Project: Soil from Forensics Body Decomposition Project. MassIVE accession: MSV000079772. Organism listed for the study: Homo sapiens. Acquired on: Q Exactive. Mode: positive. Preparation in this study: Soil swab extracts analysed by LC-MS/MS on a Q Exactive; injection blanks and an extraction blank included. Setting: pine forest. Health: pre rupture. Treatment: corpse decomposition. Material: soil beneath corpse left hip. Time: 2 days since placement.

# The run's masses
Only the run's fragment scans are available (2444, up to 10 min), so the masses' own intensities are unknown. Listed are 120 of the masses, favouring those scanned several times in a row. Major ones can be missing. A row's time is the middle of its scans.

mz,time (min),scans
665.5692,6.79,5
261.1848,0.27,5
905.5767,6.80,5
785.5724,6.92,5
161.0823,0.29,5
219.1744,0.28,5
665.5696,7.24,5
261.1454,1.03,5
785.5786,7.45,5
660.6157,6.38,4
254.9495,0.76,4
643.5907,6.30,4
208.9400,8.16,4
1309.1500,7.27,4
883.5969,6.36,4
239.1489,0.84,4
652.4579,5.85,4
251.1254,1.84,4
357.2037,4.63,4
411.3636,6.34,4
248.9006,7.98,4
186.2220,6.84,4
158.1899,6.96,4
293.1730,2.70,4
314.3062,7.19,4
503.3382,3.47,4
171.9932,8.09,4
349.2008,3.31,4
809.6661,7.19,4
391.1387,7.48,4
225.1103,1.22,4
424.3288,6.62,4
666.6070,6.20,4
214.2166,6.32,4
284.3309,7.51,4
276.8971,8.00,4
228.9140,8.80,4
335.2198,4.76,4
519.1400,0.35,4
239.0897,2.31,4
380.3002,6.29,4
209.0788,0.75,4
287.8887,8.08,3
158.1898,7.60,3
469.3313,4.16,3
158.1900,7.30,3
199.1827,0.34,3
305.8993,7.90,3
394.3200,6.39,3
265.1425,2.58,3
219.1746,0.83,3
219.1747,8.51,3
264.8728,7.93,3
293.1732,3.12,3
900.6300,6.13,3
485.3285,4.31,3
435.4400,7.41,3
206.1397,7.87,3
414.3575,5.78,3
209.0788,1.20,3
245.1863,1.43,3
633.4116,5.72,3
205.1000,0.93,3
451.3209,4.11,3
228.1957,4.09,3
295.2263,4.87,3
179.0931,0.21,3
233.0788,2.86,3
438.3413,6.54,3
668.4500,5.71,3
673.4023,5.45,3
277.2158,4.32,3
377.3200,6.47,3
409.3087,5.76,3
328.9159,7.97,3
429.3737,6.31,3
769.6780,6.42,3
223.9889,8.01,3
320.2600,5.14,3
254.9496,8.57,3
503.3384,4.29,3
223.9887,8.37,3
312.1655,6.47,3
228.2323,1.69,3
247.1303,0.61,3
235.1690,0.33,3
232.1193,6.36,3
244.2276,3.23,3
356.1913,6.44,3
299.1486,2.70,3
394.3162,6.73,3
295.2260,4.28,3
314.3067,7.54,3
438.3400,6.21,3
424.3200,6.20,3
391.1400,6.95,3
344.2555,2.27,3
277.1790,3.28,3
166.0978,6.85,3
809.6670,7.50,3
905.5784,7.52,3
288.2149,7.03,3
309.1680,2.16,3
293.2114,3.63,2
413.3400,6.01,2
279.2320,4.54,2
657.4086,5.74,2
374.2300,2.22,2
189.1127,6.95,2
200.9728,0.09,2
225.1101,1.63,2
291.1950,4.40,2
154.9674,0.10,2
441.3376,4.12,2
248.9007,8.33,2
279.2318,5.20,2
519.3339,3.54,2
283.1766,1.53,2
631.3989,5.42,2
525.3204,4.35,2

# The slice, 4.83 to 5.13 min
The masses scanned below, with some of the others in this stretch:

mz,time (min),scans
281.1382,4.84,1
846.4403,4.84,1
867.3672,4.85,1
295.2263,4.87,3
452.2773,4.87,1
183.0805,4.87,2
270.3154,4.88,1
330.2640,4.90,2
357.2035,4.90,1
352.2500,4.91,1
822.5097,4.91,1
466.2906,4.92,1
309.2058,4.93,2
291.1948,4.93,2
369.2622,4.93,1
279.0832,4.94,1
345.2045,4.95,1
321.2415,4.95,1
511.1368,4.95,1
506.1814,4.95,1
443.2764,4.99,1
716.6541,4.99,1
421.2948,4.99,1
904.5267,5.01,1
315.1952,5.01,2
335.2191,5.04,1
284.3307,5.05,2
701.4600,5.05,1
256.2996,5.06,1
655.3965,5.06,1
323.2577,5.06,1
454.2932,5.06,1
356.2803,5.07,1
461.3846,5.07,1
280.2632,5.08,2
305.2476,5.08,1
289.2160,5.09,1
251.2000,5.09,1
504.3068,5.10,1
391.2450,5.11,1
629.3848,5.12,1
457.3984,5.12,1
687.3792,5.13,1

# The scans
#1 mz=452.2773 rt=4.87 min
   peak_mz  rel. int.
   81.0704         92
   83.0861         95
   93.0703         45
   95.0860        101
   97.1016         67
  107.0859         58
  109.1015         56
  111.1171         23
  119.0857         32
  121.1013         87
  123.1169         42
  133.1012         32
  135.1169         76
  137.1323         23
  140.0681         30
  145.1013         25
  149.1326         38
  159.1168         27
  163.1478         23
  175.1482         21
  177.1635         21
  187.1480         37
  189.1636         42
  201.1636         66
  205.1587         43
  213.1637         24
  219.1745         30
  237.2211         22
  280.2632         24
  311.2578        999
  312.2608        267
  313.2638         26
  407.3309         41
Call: LPE 16:1, C21H42NO7P, [M+H]+; lysophosphatidylethanolamine by its class-specific fragments.
Peak formulas, by exact mass: 81.0704 C6H9+ | 83.0861 C6H11+ | 93.0703 C7H9+ | 95.0860 C7H11+ | 97.1016 C7H13+ | 107.0859 C8H11+ | 109.1015 C8H13+ | 123.1169 C9H15+ | 135.1169 C10H15+ | 189.1636 C14H21+ | 201.1636 C15H21+ | 205.1587 C14H21O+ | 311.2578 C19H35O3+

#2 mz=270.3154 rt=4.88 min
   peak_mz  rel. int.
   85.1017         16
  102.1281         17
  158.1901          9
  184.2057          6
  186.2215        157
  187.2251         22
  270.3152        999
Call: Composition C18H40N+; not identified further. Likely class: Organonitrogen compounds.
Peak formulas, by exact mass: 85.1017 C6H13+ | 102.1281 C6H16N+ | 158.1901 C10H24N+ | 186.2215 C12H28N+ (loss of C6H12) | 270.3152 C18H40N+ (precursor)

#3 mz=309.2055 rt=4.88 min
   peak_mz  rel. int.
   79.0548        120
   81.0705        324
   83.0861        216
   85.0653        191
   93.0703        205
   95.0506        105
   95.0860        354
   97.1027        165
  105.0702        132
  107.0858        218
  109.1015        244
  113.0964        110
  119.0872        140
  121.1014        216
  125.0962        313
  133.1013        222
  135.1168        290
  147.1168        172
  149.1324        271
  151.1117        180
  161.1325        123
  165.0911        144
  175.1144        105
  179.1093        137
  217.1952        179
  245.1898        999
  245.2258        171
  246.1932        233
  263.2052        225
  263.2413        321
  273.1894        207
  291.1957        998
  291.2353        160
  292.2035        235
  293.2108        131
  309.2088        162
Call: Composition C18H29O4+; not identified further.
Peak formulas, by exact mass: 79.0548 C6H7+ | 81.0705 C6H9+ | 83.0861 C6H11+ | 85.0653 C5H9O+ | 93.0703 C7H9+ | 95.0860 C7H11+ | 105.0702 C8H9+ | 107.0858 C8H11+ | 109.1015 C8H13+ | 113.0964 C7H13O+ | 125.0962 C8H13O+ | 133.1013 C10H13+ | 135.1168 C10H15+ | 147.1168 C11H15+ | 149.1324 C11H17+ | 151.1117 C10H15O+ | 161.1325 C12H17+ | 165.0911 C10H13O2+ | 217.1952 C16H25+ (loss of C2H4O4) | 245.1898 C17H25O+ (loss of CH2O2 + H2O) | 291.1957 C18H27O3+ (loss of H2O) | 292.2035 C18H28O3+• | 309.2088 C18H29O4+ (precursor)

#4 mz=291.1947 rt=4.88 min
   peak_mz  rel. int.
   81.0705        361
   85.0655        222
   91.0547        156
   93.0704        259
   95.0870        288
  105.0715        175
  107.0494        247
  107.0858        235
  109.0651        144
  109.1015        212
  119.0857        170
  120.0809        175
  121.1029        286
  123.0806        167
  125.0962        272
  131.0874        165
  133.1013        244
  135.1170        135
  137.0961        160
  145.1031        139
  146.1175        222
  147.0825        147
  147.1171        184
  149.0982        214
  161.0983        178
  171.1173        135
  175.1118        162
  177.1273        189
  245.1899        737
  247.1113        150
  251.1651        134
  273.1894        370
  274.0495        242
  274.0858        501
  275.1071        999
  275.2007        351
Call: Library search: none. No confident formula. Precursor loses CH2O2 to 245.1899. Low-mass fragments fit 171.1173 C13H15+, 147.1171 C11H15+, 135.1170 C10H15+, 133.1013 C10H13+, 119.0857 C9H11+, 109.1015 C8H13+, 107.0858 C8H11+, 93.0704 C7H9+, 91.0547 C7H7+, 85.0655 C5H9O+, 81.0705 C6H9+.

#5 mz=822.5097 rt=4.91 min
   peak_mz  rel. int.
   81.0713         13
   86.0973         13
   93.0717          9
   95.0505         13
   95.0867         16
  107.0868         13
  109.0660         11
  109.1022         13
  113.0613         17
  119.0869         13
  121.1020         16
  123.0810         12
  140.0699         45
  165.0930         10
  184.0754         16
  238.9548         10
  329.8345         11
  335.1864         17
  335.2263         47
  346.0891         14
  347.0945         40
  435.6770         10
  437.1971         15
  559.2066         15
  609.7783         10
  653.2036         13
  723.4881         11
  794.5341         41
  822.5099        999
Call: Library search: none. No confident formula. Low-mass fragments fit 123.0810 C8H11O+, 109.1022 C8H13+, 109.0660 C7H9O+, 95.0867 C7H11+, 86.0973 C5H12N+.

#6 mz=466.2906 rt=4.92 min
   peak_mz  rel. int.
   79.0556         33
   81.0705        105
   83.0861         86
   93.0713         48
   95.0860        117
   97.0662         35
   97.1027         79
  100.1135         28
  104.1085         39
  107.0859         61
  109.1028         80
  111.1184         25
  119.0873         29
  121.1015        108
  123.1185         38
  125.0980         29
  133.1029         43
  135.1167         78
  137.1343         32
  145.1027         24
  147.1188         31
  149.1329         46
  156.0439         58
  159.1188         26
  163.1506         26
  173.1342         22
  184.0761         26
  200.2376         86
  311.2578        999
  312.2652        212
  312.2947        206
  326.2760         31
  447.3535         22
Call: Ion formula probably C22H45NO7P+. This scan alone may not settle the call.
Peak formulas, by exact mass: 81.0705 C6H9+ | 83.0861 C6H11+ | 95.0860 C7H11+ | 107.0859 C8H11+ | 135.1167 C10H15+ | 149.1329 C11H17+ | 156.0439 C10H6NO+ | 200.2376 C13H30N+ | 311.2578 C19H35O3+

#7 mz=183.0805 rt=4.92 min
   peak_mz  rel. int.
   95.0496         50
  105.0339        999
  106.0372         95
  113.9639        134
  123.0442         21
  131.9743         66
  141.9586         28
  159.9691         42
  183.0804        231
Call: [M+H]+ of C13H10O; a weak lead is Benzophenone, O=C(c1ccccc1)c1ccccc1 or something close to it. Likely class: Benzene and substituted derivatives.
Possible structures for C13H10O [M+H]+ (probability): Benzophenone, O=C(c1ccccc1)c1ccccc1 (48%) | not listed (52%)
Peak formulas, by exact mass: 95.0496 C6H7O+ (loss of C7H4) | 105.0339 C7H5O+ (loss of C6H6) | 183.0804 C13H11O+ (precursor)

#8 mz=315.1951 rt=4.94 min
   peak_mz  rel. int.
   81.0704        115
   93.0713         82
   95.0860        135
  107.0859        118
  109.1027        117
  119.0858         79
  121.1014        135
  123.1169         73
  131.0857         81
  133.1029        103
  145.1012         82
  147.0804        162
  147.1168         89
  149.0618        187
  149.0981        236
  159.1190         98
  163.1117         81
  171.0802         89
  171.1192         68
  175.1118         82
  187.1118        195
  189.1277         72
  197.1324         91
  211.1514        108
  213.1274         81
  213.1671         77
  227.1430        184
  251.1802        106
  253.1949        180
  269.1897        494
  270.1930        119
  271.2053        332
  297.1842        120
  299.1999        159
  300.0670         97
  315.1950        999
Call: C20H27O3+; most likely C20H26O3 as [M+H]+. No structure assigned. Likely class: Prenol lipids.
Peak formulas, by exact mass: 81.0704 C6H9+ | 95.0860 C7H11+ | 107.0859 C8H11+ | 119.0858 C9H11+ | 123.1169 C9H15+ | 131.0857 C10H11+ | 145.1012 C11H13+ | 147.0804 C10H11O+ | 147.1168 C11H15+ | 163.1117 C11H15O+ | 171.0802 C12H11O+ | 175.1118 C12H15O+ | 187.1118 C13H15O+ | 189.1277 C13H17O+ | 197.1324 C15H17+ | 213.1274 C15H17O+ | 227.1430 C16H19O+ (loss of C4H8O2) | 251.1802 C19H23+ (loss of CH2O2 + H2O) | 253.1949 C19H25+ (loss of CH2O3) | 269.1897 C19H25O+ (loss of CH2O2) | 271.2053 C19H27O+ (loss of CO2) | 297.1842 C20H25O2+ (loss of H2O) | 315.1950 C20H27O3+ (precursor)

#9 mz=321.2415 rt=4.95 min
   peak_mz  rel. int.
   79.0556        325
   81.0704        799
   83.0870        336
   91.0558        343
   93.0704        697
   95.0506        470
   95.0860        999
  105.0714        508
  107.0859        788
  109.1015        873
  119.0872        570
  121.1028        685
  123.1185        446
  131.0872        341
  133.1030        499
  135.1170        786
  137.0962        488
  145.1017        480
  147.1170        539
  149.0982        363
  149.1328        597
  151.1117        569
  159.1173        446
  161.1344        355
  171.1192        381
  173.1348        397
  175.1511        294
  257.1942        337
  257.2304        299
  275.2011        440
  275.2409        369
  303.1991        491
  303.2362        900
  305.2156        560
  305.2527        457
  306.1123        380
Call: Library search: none. No confident formula. Precursor loses C2H6O to 275.2011. Low-mass fragments fit 159.1173 C12H15+, 149.1328 C11H17+, 147.1170 C11H15+, 145.1017 C11H13+, 135.1170 C10H15+, 109.1015 C8H13+, 107.0859 C8H11+, 95.0860 C7H11+, 93.0704 C7H9+, 81.0704 C6H9+.

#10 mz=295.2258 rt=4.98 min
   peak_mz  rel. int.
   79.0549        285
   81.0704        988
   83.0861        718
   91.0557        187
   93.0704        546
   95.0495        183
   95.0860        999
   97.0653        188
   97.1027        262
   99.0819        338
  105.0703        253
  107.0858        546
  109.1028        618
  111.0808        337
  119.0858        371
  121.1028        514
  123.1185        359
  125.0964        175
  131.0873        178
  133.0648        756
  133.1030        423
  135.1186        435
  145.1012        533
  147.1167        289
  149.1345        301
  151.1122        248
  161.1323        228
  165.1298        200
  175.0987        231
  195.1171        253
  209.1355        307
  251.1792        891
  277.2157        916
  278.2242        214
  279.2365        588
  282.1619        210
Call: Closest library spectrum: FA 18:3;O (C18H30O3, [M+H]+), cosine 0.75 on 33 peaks; too weak to name it. Ranked ion formulas (unconfirmed): C18H31O3+ 0.86. Under C18H31O3+: fragments: 277.2157 C18H29O2+, 161.1323 C12H17+, 151.1122 C10H15O+, 147.1167 C11H15+, 145.1012 C11H13+, 133.0648 C9H9O+, 125.0964 C8H13O+, 119.0858 C9H11+, 111.0808 C7H11O+, 107.0858 C8H11+, 105.0703 C8H9+, 97.0653 C6H9O+, 95.0860 C7H11+, 95.0495 C6H7O+, 93.0704 C7H9+, 83.0861 C6H11+, 81.0704 C6H9+, 79.0549 C6H7+. Precursor loses H2O to 277.2157.

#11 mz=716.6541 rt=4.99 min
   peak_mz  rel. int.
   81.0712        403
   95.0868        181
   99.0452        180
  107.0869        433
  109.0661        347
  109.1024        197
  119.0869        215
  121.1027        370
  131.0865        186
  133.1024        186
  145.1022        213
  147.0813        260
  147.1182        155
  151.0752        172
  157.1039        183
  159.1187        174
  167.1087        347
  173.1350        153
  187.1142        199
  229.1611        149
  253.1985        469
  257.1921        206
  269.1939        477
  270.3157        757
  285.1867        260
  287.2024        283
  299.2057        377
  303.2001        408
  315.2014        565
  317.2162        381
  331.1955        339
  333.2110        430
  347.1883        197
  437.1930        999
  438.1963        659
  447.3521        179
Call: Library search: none. No confident formula. Low-mass fragments fit 145.1022 C11H13+, 133.1024 C10H13+, 131.0865 C10H11+, 109.1024 C8H13+, 99.0452 C5H7O2+.

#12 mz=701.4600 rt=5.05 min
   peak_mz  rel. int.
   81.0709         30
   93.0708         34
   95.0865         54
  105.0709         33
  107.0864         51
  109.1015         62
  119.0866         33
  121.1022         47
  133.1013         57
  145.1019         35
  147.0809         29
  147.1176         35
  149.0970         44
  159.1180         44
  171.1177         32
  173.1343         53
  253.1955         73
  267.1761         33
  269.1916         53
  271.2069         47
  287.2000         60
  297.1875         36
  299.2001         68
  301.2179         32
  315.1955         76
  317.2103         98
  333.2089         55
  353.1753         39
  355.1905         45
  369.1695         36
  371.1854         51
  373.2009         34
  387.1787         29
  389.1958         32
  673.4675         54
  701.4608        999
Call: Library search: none. Ranked ion formulas (unconfirmed): C43H59F2N4O2+ 0.19. Precursor loses CO to 673.4675. Low-mass fragments fit 171.1177 C13H15+, 159.1180 C12H15+, 149.0970 C10H13O+, 147.1176 C11H15+, 145.1019 C11H13+, 133.1013 C10H13+, 119.0866 C9H11+, 109.1015 C8H13+, 107.0864 C8H11+, 105.0709 C8H9+, 95.0865 C7H11+, 93.0708 C7H9+, 81.0709 C6H9+.

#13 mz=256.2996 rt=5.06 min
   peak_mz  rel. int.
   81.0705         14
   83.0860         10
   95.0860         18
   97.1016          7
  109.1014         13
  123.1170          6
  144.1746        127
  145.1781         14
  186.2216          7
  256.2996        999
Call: Composition C17H38N+; not identified further. Likely class: Organonitrogen compounds.
Peak formulas, by exact mass: 83.0860 C6H11+ | 97.1016 C7H13+ | 144.1746 C9H22N+ | 186.2216 C12H28N+ (loss of C5H10) | 256.2996 C17H38N+ (precursor)

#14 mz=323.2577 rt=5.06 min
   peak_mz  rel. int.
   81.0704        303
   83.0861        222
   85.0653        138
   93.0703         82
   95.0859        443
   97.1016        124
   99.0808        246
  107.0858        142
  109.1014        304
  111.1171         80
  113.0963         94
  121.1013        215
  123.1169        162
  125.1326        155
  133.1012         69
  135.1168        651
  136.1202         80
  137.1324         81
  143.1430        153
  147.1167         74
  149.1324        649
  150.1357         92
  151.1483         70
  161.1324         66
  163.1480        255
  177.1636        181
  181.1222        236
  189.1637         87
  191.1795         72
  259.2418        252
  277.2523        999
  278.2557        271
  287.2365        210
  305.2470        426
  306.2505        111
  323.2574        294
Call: C20H35O3+; most likely C20H34O3 as [M+H]+. No structure assigned. Likely class: Prenol lipids.
Possible structures for C20H34O3 [M+H]+ (probability): Imbricatolic Acid, C=C1CCC2C(C)(C(=O)O)CCCC2(C)C1CCC(C)CCO (13%) | not listed (87%)
Peak formulas, by exact mass: 81.0704 C6H9+ | 83.0861 C6H11+ | 85.0653 C5H9O+ | 93.0703 C7H9+ | 95.0859 C7H11+ | 97.1016 C7H13+ | 99.0808 C6H11O+ | 107.0858 C8H11+ | 109.1014 C8H13+ | 111.1171 C8H15+ | 113.0963 C7H13O+ | 123.1169 C9H15+ | 125.1326 C9H17+ | 133.1012 C10H13+ | 135.1168 C10H15+ | 137.1324 C10H17+ | 143.1430 C9H19O+ | 147.1167 C11H15+ | 149.1324 C11H17+ | 151.1483 C11H19+ | 161.1324 C12H17+ | 163.1480 C12H19+ | 177.1636 C13H21+ | 181.1222 C11H17O2+ | 189.1637 C14H21+ | 191.1795 C14H23+ | 259.2418 C19H31+ (loss of CH2O2 + H2O) | 277.2523 C19H33O+ (loss of CH2O2) | 287.2365 C20H31O+ (loss of 2 H2O) | 305.2470 C20H33O2+ (loss of H2O) | 323.2574 C20H35O3+ (precursor)

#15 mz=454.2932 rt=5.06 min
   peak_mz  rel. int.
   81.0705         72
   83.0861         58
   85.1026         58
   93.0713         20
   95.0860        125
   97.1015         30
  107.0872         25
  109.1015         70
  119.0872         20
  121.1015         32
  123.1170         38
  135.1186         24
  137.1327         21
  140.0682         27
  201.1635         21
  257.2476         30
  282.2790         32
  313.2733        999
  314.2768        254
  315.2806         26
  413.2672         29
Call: Level 3: LPE 16:0 | C21H44NO7P | [M+H]+. Branching and the place of the chain on the backbone are not determined.
Peak formulas, by exact mass: 81.0705 C6H9+ | 83.0861 C6H11+ | 95.0860 C7H11+ | 109.1015 C8H13+ | 313.2733 C19H37O3+

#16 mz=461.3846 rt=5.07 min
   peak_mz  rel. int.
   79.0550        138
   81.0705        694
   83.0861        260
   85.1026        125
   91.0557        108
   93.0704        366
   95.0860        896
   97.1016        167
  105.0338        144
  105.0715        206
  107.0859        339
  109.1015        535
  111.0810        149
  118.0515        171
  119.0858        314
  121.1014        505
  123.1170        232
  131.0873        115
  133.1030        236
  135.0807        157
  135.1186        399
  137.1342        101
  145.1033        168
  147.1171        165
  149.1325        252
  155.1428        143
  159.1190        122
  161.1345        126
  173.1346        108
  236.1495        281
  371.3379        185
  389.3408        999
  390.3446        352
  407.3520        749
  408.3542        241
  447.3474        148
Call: C26H53O6+; most likely C26H52O6 as [M+H]+. No structure assigned.
Possible structures for C26H52O6 [M+H]+ (probability): 2,16,17,21-tetrahydroxyhexacosanoic acid, CCCCCC(O)CCCC(O)C(O)CCCCCCCCCCCCCC(O)C(=O)O (11%) | [1,2,2,3,3-pentakis(hydroxymethyl)cycloicosyl]methanol, OCC1(CO)CCCCCCCCCCCCCCCCCC(CO)(CO)C1(CO)CO (3%) | not listed (86%)
Peak formulas, by exact mass: 79.0550 C6H7+ | 81.0705 C6H9+ | 83.0861 C6H11+ | 93.0704 C7H9+ | 95.0860 C7H11+ | 97.1016 C7H13+ | 105.0338 C7H5O+ | 107.0859 C8H11+ | 109.1015 C8H13+ | 111.0810 C7H11O+ | 119.0858 C9H11+ | 123.1170 C9H15+ | 135.0807 C9H11O+ | 147.1171 C11H15+ | 149.1325 C11H17+ | 155.1428 C10H19O+ | 389.3408 C26H45O2+ | 407.3520 C26H47O3+ (loss of 3 H2O)

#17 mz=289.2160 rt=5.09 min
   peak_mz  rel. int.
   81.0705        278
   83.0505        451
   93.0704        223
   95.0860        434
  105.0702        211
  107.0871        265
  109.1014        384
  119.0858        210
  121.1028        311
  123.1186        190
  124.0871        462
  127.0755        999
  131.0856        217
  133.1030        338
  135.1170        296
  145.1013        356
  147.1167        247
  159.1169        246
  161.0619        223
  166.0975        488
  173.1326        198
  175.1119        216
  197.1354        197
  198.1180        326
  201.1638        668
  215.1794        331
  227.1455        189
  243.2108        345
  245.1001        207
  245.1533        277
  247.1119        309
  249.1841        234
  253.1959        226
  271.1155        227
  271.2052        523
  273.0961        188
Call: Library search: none. Ranked ion formulas (unconfirmed): C19H29O2+ 0.85. Under C19H29O2+: fragments: 271.2052 C19H27O+, 253.1959 C19H25+, 249.1841 C16H25O2+, 245.1533 C16H21O2+, 243.2108 C18H27+, 215.1794 C16H23+, 201.1638 C15H21+, 175.1119 C12H15O+, 173.1326 C13H17+, 159.1169 C12H15+, 147.1167 C11H15+, 145.1013 C11H13+, 135.1170 C10H15+, 131.0856 C10H11+, 127.0755 C7H11O2+, 119.0858 C9H11+, 109.1014 C8H13+, 105.0702 C8H9+, 95.0860 C7H11+, 93.0704 C7H9+, 81.0705 C6H9+. Precursor loses H2O to 271.2052, 2 H2O to 253.1959, CH2O2 to 243.2108.

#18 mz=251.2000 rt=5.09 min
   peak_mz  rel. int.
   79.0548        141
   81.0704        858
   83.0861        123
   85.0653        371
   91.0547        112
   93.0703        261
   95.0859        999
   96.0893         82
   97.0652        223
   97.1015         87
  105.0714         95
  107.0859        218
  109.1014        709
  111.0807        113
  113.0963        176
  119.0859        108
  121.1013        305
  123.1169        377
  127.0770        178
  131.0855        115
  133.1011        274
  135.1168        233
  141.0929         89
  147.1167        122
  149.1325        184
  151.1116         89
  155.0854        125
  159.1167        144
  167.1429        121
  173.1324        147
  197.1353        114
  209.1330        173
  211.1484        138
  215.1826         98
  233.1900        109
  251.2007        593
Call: Composition C16H27O2+; not identified further.
Peak formulas, by exact mass: 79.0548 C6H7+ | 81.0704 C6H9+ | 83.0861 C6H11+ | 85.0653 C5H9O+ | 91.0547 C7H7+ | 93.0703 C7H9+ | 95.0859 C7H11+ | 97.0652 C6H9O+ | 97.1015 C7H13+ | 107.0859 C8H11+ | 109.1014 C8H13+ | 111.0807 C7H11O+ | 113.0963 C7H13O+ | 119.0859 C9H11+ | 123.1169 C9H15+ | 131.0855 C10H11+ | 133.1011 C10H13+ | 135.1168 C10H15+ | 147.1167 C11H15+ | 149.1325 C11H17+ | 151.1116 C10H15O+ | 167.1429 C11H19O+ (loss of C5H8O) | 173.1324 C13H17+ | 233.1900 C16H25O+ (loss of H2O) | 251.2007 C16H27O2+ (precursor)

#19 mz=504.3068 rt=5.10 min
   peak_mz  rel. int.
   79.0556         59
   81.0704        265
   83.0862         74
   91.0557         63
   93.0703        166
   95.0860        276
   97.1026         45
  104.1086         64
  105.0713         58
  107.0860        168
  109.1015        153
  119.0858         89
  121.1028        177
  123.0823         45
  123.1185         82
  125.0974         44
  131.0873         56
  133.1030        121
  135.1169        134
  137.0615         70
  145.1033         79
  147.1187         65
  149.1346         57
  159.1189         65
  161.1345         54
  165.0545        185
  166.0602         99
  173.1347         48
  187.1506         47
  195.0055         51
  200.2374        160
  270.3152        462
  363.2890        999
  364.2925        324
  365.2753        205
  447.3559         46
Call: Lipid: LPE 20:3 (C25H46NO7P, [M+H]+). The chain is known only by its carbons and double bonds.
Peak formulas, by exact mass: 81.0704 C6H9+ | 83.0862 C6H11+ | 93.0703 C7H9+ | 95.0860 C7H11+ | 107.0860 C8H11+ | 109.1015 C8H13+ | 119.0858 C9H11+ | 135.1169 C10H15+ | 165.0545 C9H9O3+ | 195.0055 C5H8O6P+ | 200.2374 C13H30N+ | 270.3152 C18H40N+ | 363.2890 C23H39O3+

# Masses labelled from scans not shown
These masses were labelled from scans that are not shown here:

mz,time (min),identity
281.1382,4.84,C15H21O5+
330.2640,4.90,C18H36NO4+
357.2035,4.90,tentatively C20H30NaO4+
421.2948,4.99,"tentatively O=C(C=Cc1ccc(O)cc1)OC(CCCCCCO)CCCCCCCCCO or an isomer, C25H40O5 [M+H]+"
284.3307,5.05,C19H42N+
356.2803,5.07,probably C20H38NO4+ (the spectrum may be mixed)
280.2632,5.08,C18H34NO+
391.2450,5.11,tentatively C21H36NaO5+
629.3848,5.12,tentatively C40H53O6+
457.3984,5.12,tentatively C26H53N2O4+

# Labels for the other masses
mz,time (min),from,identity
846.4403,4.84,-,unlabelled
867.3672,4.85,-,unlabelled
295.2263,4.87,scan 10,unlabelled
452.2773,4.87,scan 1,"LPE 16:1, C21H42NO7P [M+H]+"
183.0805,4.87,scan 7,"tentatively Benzophenone or an isomer, C13H10O [M+H]+, usually a lab contaminant"
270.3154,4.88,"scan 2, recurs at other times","C18H40N+ (perhaps background, or a peak's tail)"
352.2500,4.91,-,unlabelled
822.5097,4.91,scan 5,unlabelled
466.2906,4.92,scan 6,tentatively C22H45NO7P+
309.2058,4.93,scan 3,C18H29O4+
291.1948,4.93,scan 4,unlabelled
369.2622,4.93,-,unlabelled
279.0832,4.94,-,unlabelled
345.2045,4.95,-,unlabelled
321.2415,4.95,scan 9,unlabelled
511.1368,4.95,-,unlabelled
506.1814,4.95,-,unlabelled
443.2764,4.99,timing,probably [M+Na]+ of the molecule that gives 421.2948 (tentatively O=C(C=Cc1ccc(O)cc1)OC(CCCCCCO)CCCCCCCCCO or an isomer)
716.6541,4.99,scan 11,unlabelled
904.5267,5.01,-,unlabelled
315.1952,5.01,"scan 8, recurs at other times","probably C20H26O3 [M+H]+ (perhaps background, or a peak's tail)"
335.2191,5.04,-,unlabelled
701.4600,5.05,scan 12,unlabelled
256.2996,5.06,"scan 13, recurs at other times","C17H38N+ (perhaps background, or a peak's tail)"
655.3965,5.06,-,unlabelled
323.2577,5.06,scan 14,probably C20H34O3 [M+H]+
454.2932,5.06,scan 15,"LPE 16:0, C21H44NO7P [M+H]+"
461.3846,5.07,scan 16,probably C26H52O6 [M+H]+
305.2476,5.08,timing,probably [M+H-H2O]+ of the molecule that gives 323.2577 (C20H34O3)
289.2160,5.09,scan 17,unlabelled
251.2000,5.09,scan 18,C16H27O2+
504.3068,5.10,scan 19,"LPE 20:3, C25H46NO7P [M+H]+"
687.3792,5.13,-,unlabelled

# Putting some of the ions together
- At 4.99 min, 2 masses probably come from one molecule, tentatively O=C(C=Cc1ccc(O)cc1)OC(CCCCCCO)CCCCCCCCCO or an isomer (C25H40O5): 421.2948 [M+H]+ and 443.2764 [M+Na]+.
- At 5.06 min, 2 masses probably come from one molecule, C20H34O3: 323.2577 [M+H]+ and 305.2476 [M+H-H2O]+.